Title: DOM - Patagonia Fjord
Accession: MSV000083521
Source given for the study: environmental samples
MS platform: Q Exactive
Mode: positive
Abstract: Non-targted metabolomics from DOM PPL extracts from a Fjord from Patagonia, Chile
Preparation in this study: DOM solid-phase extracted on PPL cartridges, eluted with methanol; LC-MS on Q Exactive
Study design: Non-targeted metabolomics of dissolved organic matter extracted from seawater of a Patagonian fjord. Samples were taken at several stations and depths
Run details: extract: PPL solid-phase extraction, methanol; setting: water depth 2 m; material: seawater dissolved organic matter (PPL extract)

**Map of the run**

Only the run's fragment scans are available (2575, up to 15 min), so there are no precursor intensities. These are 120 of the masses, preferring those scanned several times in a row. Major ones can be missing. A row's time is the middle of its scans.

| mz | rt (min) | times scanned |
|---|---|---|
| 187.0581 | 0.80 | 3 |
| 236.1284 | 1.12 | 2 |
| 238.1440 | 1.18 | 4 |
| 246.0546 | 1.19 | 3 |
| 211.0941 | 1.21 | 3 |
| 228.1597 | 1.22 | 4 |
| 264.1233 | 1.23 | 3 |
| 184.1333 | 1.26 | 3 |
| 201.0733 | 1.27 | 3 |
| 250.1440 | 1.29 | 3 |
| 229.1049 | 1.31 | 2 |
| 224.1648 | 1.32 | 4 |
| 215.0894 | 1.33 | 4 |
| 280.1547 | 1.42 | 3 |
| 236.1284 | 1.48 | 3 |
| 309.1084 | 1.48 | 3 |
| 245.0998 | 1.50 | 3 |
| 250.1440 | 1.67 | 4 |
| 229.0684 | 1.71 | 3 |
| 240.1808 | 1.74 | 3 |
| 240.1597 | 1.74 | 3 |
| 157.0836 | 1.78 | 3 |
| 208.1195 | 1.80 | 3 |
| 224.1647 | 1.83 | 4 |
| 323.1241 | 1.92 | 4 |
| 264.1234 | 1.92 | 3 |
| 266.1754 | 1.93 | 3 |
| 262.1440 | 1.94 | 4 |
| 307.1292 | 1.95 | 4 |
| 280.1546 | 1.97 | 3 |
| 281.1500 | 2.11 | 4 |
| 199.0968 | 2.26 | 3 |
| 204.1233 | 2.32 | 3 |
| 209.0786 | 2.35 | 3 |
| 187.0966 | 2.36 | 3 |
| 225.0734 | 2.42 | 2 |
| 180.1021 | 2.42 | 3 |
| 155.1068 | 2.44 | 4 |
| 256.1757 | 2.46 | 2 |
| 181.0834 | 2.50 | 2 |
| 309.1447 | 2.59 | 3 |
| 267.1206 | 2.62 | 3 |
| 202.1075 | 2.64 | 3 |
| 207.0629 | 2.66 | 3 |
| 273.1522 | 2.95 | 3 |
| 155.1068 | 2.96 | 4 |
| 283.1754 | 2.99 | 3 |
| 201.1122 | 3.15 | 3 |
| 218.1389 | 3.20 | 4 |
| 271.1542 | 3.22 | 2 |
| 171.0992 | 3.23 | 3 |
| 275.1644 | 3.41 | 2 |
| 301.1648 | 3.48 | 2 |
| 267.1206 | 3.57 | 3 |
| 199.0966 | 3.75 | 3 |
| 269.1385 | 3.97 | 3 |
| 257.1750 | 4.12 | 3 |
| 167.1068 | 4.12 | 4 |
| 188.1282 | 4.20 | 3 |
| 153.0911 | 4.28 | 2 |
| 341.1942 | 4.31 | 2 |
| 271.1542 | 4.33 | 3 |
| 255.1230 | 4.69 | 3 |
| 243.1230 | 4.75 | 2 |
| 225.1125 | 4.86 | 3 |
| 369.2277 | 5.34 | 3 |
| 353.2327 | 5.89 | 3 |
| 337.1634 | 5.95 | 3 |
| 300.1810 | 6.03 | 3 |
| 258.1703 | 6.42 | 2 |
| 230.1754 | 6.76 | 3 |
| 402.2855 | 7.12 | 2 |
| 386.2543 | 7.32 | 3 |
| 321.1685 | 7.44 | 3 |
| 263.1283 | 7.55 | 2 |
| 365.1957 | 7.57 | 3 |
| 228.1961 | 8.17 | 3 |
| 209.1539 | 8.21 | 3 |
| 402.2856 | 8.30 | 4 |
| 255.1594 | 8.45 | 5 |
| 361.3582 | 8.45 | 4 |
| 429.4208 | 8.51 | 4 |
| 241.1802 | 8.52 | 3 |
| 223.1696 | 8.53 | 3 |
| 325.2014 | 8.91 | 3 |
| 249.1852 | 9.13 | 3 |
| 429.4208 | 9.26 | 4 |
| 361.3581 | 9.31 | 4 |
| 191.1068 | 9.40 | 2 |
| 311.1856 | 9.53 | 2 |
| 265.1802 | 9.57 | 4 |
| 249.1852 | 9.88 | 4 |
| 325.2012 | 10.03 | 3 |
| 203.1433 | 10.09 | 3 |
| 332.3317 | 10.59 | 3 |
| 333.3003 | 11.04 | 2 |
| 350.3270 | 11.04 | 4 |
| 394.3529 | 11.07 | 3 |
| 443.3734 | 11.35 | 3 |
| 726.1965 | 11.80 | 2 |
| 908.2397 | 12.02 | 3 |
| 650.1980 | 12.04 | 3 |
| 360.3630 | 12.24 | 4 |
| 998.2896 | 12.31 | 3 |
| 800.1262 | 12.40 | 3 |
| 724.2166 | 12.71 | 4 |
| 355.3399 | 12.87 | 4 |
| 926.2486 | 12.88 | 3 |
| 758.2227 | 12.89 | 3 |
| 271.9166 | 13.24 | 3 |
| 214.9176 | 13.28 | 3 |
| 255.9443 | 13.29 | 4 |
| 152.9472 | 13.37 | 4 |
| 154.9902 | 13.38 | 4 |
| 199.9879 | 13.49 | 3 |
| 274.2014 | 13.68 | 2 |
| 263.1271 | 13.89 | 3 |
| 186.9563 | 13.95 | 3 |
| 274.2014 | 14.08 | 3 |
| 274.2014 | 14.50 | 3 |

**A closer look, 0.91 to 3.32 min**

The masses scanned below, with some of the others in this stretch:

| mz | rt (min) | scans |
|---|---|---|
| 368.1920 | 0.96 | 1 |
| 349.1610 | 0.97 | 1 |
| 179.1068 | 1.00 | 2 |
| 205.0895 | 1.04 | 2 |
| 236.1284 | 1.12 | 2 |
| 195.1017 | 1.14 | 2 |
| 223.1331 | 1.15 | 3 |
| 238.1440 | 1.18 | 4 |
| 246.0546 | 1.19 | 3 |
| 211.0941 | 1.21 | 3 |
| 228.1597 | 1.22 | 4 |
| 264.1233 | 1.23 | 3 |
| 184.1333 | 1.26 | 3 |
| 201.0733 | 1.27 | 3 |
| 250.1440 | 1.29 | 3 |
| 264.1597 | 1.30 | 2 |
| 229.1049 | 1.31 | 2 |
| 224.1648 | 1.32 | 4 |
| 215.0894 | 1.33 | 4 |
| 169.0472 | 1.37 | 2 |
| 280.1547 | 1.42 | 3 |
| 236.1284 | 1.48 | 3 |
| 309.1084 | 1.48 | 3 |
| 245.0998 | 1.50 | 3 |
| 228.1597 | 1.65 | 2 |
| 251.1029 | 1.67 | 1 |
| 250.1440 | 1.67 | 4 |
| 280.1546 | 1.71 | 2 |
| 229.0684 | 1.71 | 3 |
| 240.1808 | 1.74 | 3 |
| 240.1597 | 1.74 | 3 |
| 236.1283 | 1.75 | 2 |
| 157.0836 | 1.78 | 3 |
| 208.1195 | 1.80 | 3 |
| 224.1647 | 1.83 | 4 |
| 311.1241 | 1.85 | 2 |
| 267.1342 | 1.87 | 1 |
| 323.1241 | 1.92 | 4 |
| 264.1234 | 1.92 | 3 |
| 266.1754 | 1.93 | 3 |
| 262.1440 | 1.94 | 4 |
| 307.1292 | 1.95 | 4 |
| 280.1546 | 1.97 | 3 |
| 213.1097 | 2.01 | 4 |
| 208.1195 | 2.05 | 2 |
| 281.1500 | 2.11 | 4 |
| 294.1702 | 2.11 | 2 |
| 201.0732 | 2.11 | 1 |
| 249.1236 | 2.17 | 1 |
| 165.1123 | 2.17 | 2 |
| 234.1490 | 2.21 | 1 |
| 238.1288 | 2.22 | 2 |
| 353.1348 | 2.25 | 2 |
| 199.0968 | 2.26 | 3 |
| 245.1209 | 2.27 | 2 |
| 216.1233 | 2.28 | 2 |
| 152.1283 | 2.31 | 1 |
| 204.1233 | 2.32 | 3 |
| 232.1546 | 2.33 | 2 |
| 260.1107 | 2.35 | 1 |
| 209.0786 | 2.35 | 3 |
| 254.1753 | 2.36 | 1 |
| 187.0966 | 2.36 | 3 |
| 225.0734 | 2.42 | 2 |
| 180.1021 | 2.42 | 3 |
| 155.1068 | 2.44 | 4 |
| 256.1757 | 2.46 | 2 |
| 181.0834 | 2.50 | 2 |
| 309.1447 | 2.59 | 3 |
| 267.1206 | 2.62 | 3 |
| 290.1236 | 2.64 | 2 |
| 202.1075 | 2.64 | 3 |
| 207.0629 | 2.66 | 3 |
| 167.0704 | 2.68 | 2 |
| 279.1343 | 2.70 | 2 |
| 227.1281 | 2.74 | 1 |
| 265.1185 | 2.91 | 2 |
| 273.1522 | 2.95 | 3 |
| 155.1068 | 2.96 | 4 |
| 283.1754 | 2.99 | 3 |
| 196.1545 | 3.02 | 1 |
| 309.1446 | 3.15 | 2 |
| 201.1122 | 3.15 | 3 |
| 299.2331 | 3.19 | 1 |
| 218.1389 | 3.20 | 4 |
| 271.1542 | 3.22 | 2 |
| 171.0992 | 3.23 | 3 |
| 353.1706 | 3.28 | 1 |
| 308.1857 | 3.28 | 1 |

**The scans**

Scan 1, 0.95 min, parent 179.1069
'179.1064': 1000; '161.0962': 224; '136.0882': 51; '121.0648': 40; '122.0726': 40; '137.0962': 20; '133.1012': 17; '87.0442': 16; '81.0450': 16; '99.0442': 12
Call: Composition C11H15O2+; not identified further. Estimated probability 1.00.
Annotated peaks:
  87.0442 = C4H7O2+ (C7H8 lost)
  99.0442 = C5H7O2+ (C6H8 lost)
  121.0648 = C8H9O+ (C3H6O lost)
  122.0726 = C8H10O+•
  136.0882 = C9H12O+•
  137.0962 = C9H13O+ (C2H2O lost)
  161.0962 = C11H13O+ (H2O lost)
  179.1064 = precursor

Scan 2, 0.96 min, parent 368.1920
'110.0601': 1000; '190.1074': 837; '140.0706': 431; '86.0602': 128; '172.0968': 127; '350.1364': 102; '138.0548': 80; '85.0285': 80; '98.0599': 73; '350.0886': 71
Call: Ranked ion formulas (unconfirmed): C15H30NO9+ 0.82. If C15H30NO9+: fragments: 190.1074 C8H16NO4+, 172.0968 C8H14NO3+, 85.0285 C4H5O2+.

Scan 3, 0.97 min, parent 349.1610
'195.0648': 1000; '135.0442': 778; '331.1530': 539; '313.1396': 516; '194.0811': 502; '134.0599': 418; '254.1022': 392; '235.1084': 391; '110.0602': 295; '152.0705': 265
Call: Ion C14H25N2O8+, likely [M+H]+ of C14H24N2O8; structure open. Estimated probability 0.90.
Annotated peaks:
  110.0602 = C6H8NO+
  134.0599 = C8H8NO+
  135.0442 = C8H7O2+
  152.0705 = C8H10NO2+
  235.1084 = C12H15N2O3+
  254.1022 = C12H16NO5+
  313.1396 = C14H21N2O6+ (2 H2O lost)

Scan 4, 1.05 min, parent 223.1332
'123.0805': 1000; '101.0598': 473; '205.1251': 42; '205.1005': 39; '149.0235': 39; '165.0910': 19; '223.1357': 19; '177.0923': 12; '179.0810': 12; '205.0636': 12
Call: Ion C13H19O3+, likely [M+H]+ of C13H18O3; structure open. Estimated probability 0.98.
Annotated peaks:
  101.0598 = C5H9O2+

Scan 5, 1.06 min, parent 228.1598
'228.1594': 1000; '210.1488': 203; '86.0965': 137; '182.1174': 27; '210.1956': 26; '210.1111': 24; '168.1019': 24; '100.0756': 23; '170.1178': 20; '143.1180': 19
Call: Ion C12H22NO3+, likely [M+H]+ of C12H21NO3; structure open. Estimated probability 0.72.
Annotated peaks:
  86.0965 = C5H12N+
  100.0756 = C5H10NO+
  168.1019 = C9H14NO2+ (C3H8O lost)
  170.1178 = C9H16NO2+ (C3H6O lost)
  182.1174 = C10H16NO2+ (C2H6O lost)
  210.1488 = C12H20NO2+ (H2O lost)
  228.1594 = precursor

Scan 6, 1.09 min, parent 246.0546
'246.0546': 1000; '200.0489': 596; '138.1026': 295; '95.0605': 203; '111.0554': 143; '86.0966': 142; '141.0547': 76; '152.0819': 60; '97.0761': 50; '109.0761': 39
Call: Tentative composition C8H12N3O4S+. Estimated probability 0.51.
Annotated peaks:
  86.0966 = C5H12N+
  95.0605 = C5H7N2+
  97.0761 = C5H9N2+
  109.0761 = C6H9N2+
  111.0554 = C5H7N2O+
  138.1026 = C7H12N3+
  141.0547 = C7H9O3+
  152.0819 = C7H10N3O+ (CH2O3S lost)
  200.0489 = C7H10N3O2S+ (CH2O2 lost)
  246.0546 = precursor

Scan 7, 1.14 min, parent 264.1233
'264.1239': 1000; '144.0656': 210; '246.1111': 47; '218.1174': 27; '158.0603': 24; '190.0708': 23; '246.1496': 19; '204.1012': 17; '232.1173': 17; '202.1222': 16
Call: Composition C14H18NO4+; not identified further. Estimated probability 1.00.
Annotated peaks:
  144.0656 = C6H10NO3+
  158.0603 = C10H8NO+
  202.1222 = C13H16NO+ (CH2O3 lost)
  204.1012 = C12H14NO2+ (C2H4O2 lost)
  218.1174 = C13H16NO2+ (CH2O2 lost)
  264.1239 = precursor

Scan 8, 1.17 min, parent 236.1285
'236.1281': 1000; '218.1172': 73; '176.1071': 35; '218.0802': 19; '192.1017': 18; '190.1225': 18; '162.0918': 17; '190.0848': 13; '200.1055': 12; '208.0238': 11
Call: Composition C13H18NO3+; not identified further. Estimated probability 1.00.
Annotated peaks:
  162.0918 = C10H12NO+ (C3H6O2 lost)
  176.1071 = C11H14NO+ (C2H4O2 lost)
  190.1225 = C12H16NO+ (CH2O2 lost)
  192.1017 = C11H14NO2+ (C2H4O lost)
  218.1172 = C13H16NO2+ (H2O lost)
  236.1281 = precursor
Structure candidates for C13H17NO3 [M+H]+, most likely first:
  Virosine B, O=C1C=C2CC3C(O)CC2(O1)C1CCCCN31 0.16
  O=C1C=C2CC(O)C3CC2(O1)C1CCCCN31 0.04
  O=C1C=C2C(O)CC3CC2(O1)C1CCCCN31 0.03
  not listed 0.77

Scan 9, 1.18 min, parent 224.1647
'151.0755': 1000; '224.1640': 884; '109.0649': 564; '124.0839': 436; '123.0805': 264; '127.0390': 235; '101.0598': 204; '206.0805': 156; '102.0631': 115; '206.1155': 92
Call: Composition C13H22NO2+; not identified further. Estimated probability 0.96.
Annotated peaks:
  101.0598 = C5H9O2+
  109.0649 = C7H9O+
  151.0755 = C9H11O2+ (C4H11N lost)
  224.1640 = precursor

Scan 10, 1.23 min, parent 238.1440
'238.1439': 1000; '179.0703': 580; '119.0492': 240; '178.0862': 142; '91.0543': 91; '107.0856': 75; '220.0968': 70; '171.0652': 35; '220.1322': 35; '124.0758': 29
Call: Composition C13H20NO3+; not identified further. Estimated probability 1.00.
Annotated peaks:
  91.0543 = C7H7+
  107.0856 = C8H11+
  119.0492 = C8H7O+
  124.0758 = C7H10NO+
  178.0862 = C10H12NO2+ (C3H8O lost)
  179.0703 = C10H11O3+ (C3H9N lost)
  238.1439 = precursor

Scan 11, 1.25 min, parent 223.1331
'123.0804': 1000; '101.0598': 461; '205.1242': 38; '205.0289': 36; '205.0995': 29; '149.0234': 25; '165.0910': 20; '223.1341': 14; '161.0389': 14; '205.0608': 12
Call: Ion C13H19O3+, likely [M+H]+ of C13H18O3; structure open. Estimated probability 0.98.
Annotated peaks:
  101.0598 = C5H9O2+
  223.1341 = precursor

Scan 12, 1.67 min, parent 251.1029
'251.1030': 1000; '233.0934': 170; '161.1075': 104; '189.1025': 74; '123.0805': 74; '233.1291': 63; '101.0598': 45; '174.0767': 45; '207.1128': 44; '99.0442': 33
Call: Composition C12H15N2O4+; not identified further. Estimated probability 1.00.
Annotated peaks:
  99.0442 = C5H7O2+
  101.0598 = C5H9O2+
  161.1075 = C10H13N2+ (C2H2O4 lost)
  174.0767 = C7H12NO4+ (C5H3N lost)
  189.1025 = C11H13N2O+ (CH2O3 lost)
  207.1128 = C11H15N2O2+ (CO2 lost)
  251.1030 = precursor

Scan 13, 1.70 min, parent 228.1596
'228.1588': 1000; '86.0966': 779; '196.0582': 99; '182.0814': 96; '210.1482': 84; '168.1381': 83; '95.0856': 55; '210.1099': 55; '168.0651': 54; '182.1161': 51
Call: Ion C12H22NO3+, likely [M+H]+ of C12H21NO3; structure open. Estimated probability 0.72.
Annotated peaks:
  86.0966 = C5H12N+
  95.0856 = C7H11+
  168.1381 = C10H18NO+ (C2H4O2 lost)
  210.1482 = C12H20NO2+ (H2O lost)
  228.1588 = precursor

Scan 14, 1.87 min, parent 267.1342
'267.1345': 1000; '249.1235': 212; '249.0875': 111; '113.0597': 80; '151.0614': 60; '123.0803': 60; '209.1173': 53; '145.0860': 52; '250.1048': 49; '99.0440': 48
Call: Ion C13H19N2O4+, likely [M+H]+ of C13H18N2O4; structure open. Estimated probability 0.82.
Annotated peaks:
  99.0440 = C5H7O2+
  113.0597 = C6H9O2+
  145.0860 = C7H13O3+
  209.1173 = C12H17O3+ (CH2N2O lost)
  249.1235 = C13H17N2O3+ (H2O lost)
  267.1345 = precursor
Structure candidates for C13H18N2O4 [M+H]+, most likely first:
  COc1cc(OC)nc(C2CCCCC2C(=O)O)n1 0.19
  CN1C(=O)N(C)C(=O)C(C)(C23CCCCC2O3)C1=O 0.05
  not listed 0.76

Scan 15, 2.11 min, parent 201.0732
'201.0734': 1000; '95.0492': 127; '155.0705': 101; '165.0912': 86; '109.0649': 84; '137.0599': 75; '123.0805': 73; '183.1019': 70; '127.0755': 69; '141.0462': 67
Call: Unassigned.

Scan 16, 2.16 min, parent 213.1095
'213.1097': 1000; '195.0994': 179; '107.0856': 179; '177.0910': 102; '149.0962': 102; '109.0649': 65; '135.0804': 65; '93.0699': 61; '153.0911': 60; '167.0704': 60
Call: Mass differences fit H2O to 195.0994. Fragments with one fitting formula: 167.0704 C9H11O3+.

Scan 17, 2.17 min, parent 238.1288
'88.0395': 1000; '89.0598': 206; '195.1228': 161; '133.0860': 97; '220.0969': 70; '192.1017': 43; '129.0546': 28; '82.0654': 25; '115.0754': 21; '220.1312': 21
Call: Likely 2-[2-[2-(2-hydroxyethoxy)ethoxy]ethoxy]ethyl carbamate, NC(=O)OCCOCCOCCOCCO (C9H19NO6, [M+H]+). Estimated probability 0.74. Class: Carboxylic acids and derivatives.
Annotated peaks:
  88.0395 = C3H6NO2+
  89.0598 = C4H9O2+ (piece *CCOCCO)
  195.1228 = C8H19O5+ (HNCO lost)
Structure candidates for C9H19NO6 [M+H]+, most likely first:
  2-[2-[2-(2-hydroxyethoxy)ethoxy]ethoxy]ethyl carbamate, NC(=O)OCCOCCOCCOCCO 0.74
  not listed 0.26

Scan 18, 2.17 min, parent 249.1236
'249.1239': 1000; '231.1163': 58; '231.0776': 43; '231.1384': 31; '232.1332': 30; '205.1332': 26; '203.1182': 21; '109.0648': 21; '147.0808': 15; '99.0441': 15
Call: Tentative composition C13H17N2O3+. Estimated probability 0.63.
Annotated peaks:
  99.0441 = C5H7O2+
  109.0648 = C7H9O+
  147.0808 = C10H11O+
  203.1182 = C12H15N2O+ (CH2O2 lost)
  205.1332 = C12H17N2O+ (CO2 lost)
  249.1239 = precursor

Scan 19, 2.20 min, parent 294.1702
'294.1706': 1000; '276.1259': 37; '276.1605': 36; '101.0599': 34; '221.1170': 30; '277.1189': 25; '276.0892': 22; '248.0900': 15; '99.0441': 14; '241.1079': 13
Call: Tentative composition C16H24NO4+. Estimated probability 0.89.
Annotated peaks:
  99.0441 = C5H7O2+
  101.0599 = C5H9O2+
  221.1170 = C13H17O3+ (C3H7NO lost)
  276.1605 = C16H22NO3+ (H2O lost)
  294.1706 = precursor

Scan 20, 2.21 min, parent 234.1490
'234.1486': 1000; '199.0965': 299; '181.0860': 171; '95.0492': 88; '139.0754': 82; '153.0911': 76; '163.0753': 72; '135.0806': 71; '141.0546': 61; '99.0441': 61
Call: Composition C14H20NO2+; not identified further. Estimated probability 0.93.
Annotated peaks:
  95.0492 = C6H7O+
  99.0441 = C5H7O2+
  139.0754 = C8H11O2+ (C6H9N lost)
  153.0911 = C9H13O2+ (C5H7N lost)
  163.0753 = C10H11O2+ (C4H9N lost)
  234.1486 = precursor

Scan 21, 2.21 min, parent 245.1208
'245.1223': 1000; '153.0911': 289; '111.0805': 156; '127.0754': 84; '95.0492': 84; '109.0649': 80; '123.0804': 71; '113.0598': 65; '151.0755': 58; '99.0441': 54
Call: Fragments with one fitting formula: 153.0911 C9H13O2+, 127.0754 C7H11O2+, 113.0598 C6H9O2+, 111.0805 C7H11O+, 109.0649 C7H9O+, 99.0441 C5H7O2+, 95.0492 C6H7O+.

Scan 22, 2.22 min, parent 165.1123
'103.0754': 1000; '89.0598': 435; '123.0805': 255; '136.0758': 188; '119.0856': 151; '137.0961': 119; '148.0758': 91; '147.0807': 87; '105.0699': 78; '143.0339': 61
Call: [M+H]+ of C7H16O4; a weak lead is Triethylene glycol monomethyl ether, COCCOCCOCCO or something close to it. Estimated probability 0.50.
Annotated peaks:
  89.0598 = C4H9O2+ (C3H8O2 lost)
  103.0754 = C5H11O2+ (C2H6O2 lost)
Structure candidates for C7H16O4 [M+H]+, most likely first:
  Triethylene glycol monomethyl ether, COCCOCCOCCO 0.10
  not listed 0.90

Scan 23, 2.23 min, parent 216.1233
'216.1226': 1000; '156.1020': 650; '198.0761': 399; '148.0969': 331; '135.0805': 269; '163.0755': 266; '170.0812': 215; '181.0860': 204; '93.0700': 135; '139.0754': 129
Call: Ion C10H18NO4+, likely [M+H]+ of C10H17NO4; structure open. Estimated probability 0.83.
Annotated peaks:
  93.0700 = C7H9+
  139.0754 = C8H11O2+ (C2H7NO2 lost)
  148.0969 = C6H14NO3+ (C4H4O lost)
  156.1020 = C8H14NO2+ (C2H4O2 lost)
  163.0755 = C10H11O2+ (2 H2O + NH3 lost)
  170.0812 = C8H12NO3+ (C2H6O lost)
  181.0860 = C10H13O3+ (H2O + NH3 lost)
  216.1226 = precursor

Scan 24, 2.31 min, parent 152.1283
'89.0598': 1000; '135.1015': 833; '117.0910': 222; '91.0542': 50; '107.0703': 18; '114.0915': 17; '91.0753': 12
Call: Likely 2-(2-Ethoxyethoxy)ethanol, CCOCCOCCO (C6H14O3, [M+NH4]+). Estimated probability 0.77.
Annotated peaks:
  89.0598 = C4H9O2+
  117.0910 = C6H13O2+ (H2O + NH3 lost)
  135.1015 = C6H15O3+ (NH3 lost)
Structure candidates for C6H14O3 [M+NH4]+, most likely first:
  2-(2-Ethoxyethoxy)ethanol, CCOCCOCCO 0.77
  not listed 0.23

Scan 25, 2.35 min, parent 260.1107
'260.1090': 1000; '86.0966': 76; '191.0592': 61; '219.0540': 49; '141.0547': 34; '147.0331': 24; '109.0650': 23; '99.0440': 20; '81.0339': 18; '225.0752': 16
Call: Ion C9H19NNaO6+, likely [M+Na]+ of C9H19NO6; structure open. Another ion of the same compound would help confirm this. Estimated probability 0.85.
Annotated peaks:
  81.0339 = C5H5O+
  86.0966 = C5H12N+
  99.0440 = C5H7O2+
  109.0650 = C7H9O+
  141.0547 = C7H9O3+
  260.1090 = precursor

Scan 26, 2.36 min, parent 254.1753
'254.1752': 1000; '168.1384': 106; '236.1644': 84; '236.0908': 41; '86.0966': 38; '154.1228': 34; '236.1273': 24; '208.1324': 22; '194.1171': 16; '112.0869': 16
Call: Tentative composition C14H24NO3+. Estimated probability 0.89.
Annotated peaks:
  86.0966 = C5H12N+
  154.1228 = C9H16NO+
  168.1384 = C10H18NO+ (C4H6O2 lost)
  194.1171 = C11H16NO2+ (C3H8O lost)
  208.1324 = C12H18NO2+ (C2H6O lost)
  236.1644 = C14H22NO2+ (H2O lost)
  254.1752 = precursor

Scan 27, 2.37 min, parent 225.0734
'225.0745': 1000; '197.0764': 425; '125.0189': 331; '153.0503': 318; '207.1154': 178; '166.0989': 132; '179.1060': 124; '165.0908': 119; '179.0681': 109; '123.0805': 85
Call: Tentative composition C9H14NaO5+. A better scan would help confirm this.

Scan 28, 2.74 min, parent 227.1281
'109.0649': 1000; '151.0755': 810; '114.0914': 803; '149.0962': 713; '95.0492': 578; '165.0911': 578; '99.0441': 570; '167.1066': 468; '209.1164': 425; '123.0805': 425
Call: Ion C12H19O4+, likely [M+H]+ of C12H18O4; structure open. Estimated probability 0.85.
Annotated peaks:
  95.0492 = C6H7O+
  99.0441 = C5H7O2+
  109.0649 = C7H9O+
  151.0755 = C9H11O2+ (C3H8O2 lost)
  165.0911 = C10H13O2+ (C2H6O2 lost)
  167.1066 = C10H15O2+ (C2H4O2 lost)
  209.1164 = C12H17O3+ (H2O lost)

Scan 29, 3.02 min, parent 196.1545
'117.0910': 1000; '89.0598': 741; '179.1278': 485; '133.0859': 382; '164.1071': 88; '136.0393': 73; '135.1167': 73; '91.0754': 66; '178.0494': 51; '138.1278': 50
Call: Likely 2-[2-(2-Ethoxyethoxy)ethoxy]ethanol, CCOCCOCCOCCO (C8H18O4, [M+NH4]+). Estimated probability 0.72. Class: Organooxygen compounds.
Annotated peaks:
  89.0598 = C4H9O2+
  91.0754 = C4H11O2+
  117.0910 = C6H13O2+ (piece *CCOCCOCC)
  179.1278 = C8H19O4+ (NH3 lost)
Structure candidates for C8H18O4 [M+NH4]+, most likely first:
  2-[2-(2-Ethoxyethoxy)ethoxy]ethanol, CCOCCOCCOCCO 0.72
  not listed 0.28

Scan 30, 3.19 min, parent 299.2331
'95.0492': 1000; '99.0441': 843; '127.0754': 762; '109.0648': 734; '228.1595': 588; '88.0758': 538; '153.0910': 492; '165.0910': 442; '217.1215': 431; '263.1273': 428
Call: Fragments with one fitting formula: 153.0910 C9H13O2+, 127.0754 C7H11O2+, 109.0648 C7H9O+, 99.0441 C5H7O2+, 95.0492 C6H7O+, 88.0758 C4H10NO+. Ranked ion formulas (unconfirmed): C16H31N2O3+ 0.24.

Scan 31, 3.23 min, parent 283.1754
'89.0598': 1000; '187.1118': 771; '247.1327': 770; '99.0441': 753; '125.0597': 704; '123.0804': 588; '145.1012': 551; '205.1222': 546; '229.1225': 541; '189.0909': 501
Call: Fragments with one fitting formula: 89.0598 C4H9O2+. Possible markers: 89.0598 (polyethylene glycol unit).

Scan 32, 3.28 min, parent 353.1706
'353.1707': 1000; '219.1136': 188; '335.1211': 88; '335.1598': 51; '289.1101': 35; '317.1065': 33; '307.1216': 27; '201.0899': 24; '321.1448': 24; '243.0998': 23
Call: Mass differences fit H2O to 335.1598, CH4O to 321.1448.

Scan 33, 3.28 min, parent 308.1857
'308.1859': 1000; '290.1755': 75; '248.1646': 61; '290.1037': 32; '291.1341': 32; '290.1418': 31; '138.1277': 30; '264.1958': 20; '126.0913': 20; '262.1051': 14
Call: Tentative composition C17H26NO4+. Estimated probability 0.76.
Annotated peaks:
  126.0913 = C7H12NO+
  138.1277 = C9H16N+
  248.1646 = C15H22NO2+ (C2H4O2 lost)
  264.1958 = C16H26NO2+ (CO2 lost)
  290.1755 = C17H24NO3+ (H2O lost)
  308.1859 = precursor

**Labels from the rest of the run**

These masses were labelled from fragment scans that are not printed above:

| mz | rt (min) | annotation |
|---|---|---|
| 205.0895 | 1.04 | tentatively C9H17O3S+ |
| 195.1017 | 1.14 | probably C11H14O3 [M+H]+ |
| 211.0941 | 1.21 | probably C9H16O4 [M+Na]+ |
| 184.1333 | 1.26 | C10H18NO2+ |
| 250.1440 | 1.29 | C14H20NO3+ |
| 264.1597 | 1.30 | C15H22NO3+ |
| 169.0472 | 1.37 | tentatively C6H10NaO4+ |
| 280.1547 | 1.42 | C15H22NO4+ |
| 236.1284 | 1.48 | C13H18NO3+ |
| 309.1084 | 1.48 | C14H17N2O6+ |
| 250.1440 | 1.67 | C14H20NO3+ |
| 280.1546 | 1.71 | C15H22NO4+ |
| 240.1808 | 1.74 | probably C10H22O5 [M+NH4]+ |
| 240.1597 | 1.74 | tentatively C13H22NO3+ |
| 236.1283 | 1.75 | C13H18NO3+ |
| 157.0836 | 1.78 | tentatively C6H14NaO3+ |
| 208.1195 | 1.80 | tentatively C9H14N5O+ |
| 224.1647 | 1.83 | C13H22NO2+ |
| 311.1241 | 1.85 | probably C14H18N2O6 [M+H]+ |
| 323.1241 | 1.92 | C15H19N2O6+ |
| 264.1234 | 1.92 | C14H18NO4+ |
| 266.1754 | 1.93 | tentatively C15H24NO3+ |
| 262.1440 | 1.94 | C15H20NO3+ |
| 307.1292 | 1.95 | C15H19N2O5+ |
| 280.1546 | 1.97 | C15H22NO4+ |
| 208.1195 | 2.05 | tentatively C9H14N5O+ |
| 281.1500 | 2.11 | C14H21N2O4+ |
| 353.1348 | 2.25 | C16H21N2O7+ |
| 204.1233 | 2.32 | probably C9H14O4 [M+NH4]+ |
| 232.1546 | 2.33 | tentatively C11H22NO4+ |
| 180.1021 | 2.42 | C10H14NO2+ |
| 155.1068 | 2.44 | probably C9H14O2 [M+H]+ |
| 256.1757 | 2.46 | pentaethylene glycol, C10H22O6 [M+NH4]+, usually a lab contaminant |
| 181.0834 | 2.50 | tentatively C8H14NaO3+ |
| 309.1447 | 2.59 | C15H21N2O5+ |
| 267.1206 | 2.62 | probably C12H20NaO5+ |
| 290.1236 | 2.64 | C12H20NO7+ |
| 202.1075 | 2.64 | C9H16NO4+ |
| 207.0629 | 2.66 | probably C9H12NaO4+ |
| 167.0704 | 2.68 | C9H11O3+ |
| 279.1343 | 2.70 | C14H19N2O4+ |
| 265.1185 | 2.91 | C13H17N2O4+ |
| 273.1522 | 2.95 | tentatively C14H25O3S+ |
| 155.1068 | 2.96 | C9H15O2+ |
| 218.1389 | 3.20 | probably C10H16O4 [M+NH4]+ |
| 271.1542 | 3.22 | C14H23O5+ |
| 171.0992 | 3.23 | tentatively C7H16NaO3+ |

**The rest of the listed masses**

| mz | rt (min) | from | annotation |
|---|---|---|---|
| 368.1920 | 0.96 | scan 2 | unknown |
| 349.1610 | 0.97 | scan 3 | probably C14H24N2O8 [M+H]+ |
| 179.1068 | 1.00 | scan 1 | C11H15O2+ |
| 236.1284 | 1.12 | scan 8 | C13H18NO3+ |
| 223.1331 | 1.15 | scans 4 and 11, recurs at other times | probably C13H18O3 [M+H]+ (perhaps background, or a peak's tail) |
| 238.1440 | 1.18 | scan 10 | C13H20NO3+ |
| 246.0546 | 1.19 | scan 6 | tentatively C8H12N3O4S+ |
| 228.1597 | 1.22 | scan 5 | probably C12H21NO3 [M+H]+ |
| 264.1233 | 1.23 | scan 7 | C14H18NO4+ |
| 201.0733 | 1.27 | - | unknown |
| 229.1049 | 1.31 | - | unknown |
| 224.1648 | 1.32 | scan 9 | C13H22NO2+ |
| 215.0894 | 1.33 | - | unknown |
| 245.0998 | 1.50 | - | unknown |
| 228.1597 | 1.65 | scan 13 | probably C12H21NO3 [M+H]+ |
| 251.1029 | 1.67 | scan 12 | C12H15N2O4+ |
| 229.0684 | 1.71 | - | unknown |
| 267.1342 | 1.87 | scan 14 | probably C13H18N2O4 [M+H]+ |
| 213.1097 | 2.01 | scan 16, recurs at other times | unknown (perhaps background, or a peak's tail) |
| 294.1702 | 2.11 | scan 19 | tentatively C16H24NO4+ |
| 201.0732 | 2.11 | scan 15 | unknown |
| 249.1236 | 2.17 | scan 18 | tentatively C13H17N2O3+ |
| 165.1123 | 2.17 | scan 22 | tentatively Triethylene glycol monomethyl ether or an isomer, C7H16O4 [M+H]+, usually a lab contaminant |
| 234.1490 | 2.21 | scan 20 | C14H20NO2+ |
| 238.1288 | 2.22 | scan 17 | likely 2-[2-[2-(2-hydroxyethoxy)ethoxy]ethoxy]ethyl carbamate, C9H19NO6 [M+H]+, usually a lab contaminant |
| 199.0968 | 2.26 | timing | probably [M+H-NH3]+ of the molecule that gives 216.1233 (C10H17NO4) |
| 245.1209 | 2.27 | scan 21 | unknown |
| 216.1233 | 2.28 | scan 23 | probably C10H17NO4 [M+H]+ |
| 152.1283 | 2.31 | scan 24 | likely 2-(2-Ethoxyethoxy)ethanol, C6H14O3 [M+NH4]+, usually a lab contaminant |
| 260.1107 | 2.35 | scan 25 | probably C9H19NO6 [M+Na]+ |
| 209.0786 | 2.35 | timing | probably [M+Na]+ of the molecule that gives 204.1233 (C9H14O4) |
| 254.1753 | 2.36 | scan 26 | tentatively C14H24NO3+ |
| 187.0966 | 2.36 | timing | probably [M+H]+ of the molecule that gives 204.1233 (C9H14O4) |
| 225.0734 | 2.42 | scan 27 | tentatively C9H14NaO5+ |
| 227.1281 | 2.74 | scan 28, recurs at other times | probably C12H18O4 [M+H]+ (perhaps background, or a peak's tail) |
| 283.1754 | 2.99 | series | probably an ethoxylated polymer, one of a series 44.026 Da apart in neutral mass |
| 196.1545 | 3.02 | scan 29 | likely 2-[2-(2-Ethoxyethoxy)ethoxy]ethanol, C8H18O4 [M+NH4]+, usually a lab contaminant |
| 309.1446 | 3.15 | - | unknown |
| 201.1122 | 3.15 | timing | probably [M+H]+ of the molecule that gives 218.1389 (C10H16O4) |
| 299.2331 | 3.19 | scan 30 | unknown |
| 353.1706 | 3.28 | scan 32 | unknown |
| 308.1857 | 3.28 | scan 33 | tentatively C17H26NO4+ |

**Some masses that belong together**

- At 2.28 min, 2 masses probably come from one molecule, C10H17NO4: 216.1233 [M+H]+ and 199.0968 [M+H-NH3]+.
- At 2.32 min, 3 masses probably come from one molecule, C9H14O4: 204.1233 [M+NH4]+, 187.0966 [M+H]+ and 209.0786 [M+Na]+.
- At 3.20 min, 2 masses probably come from one molecule, C10H16O4: 218.1389 [M+NH4]+ and 201.1122 [M+H]+.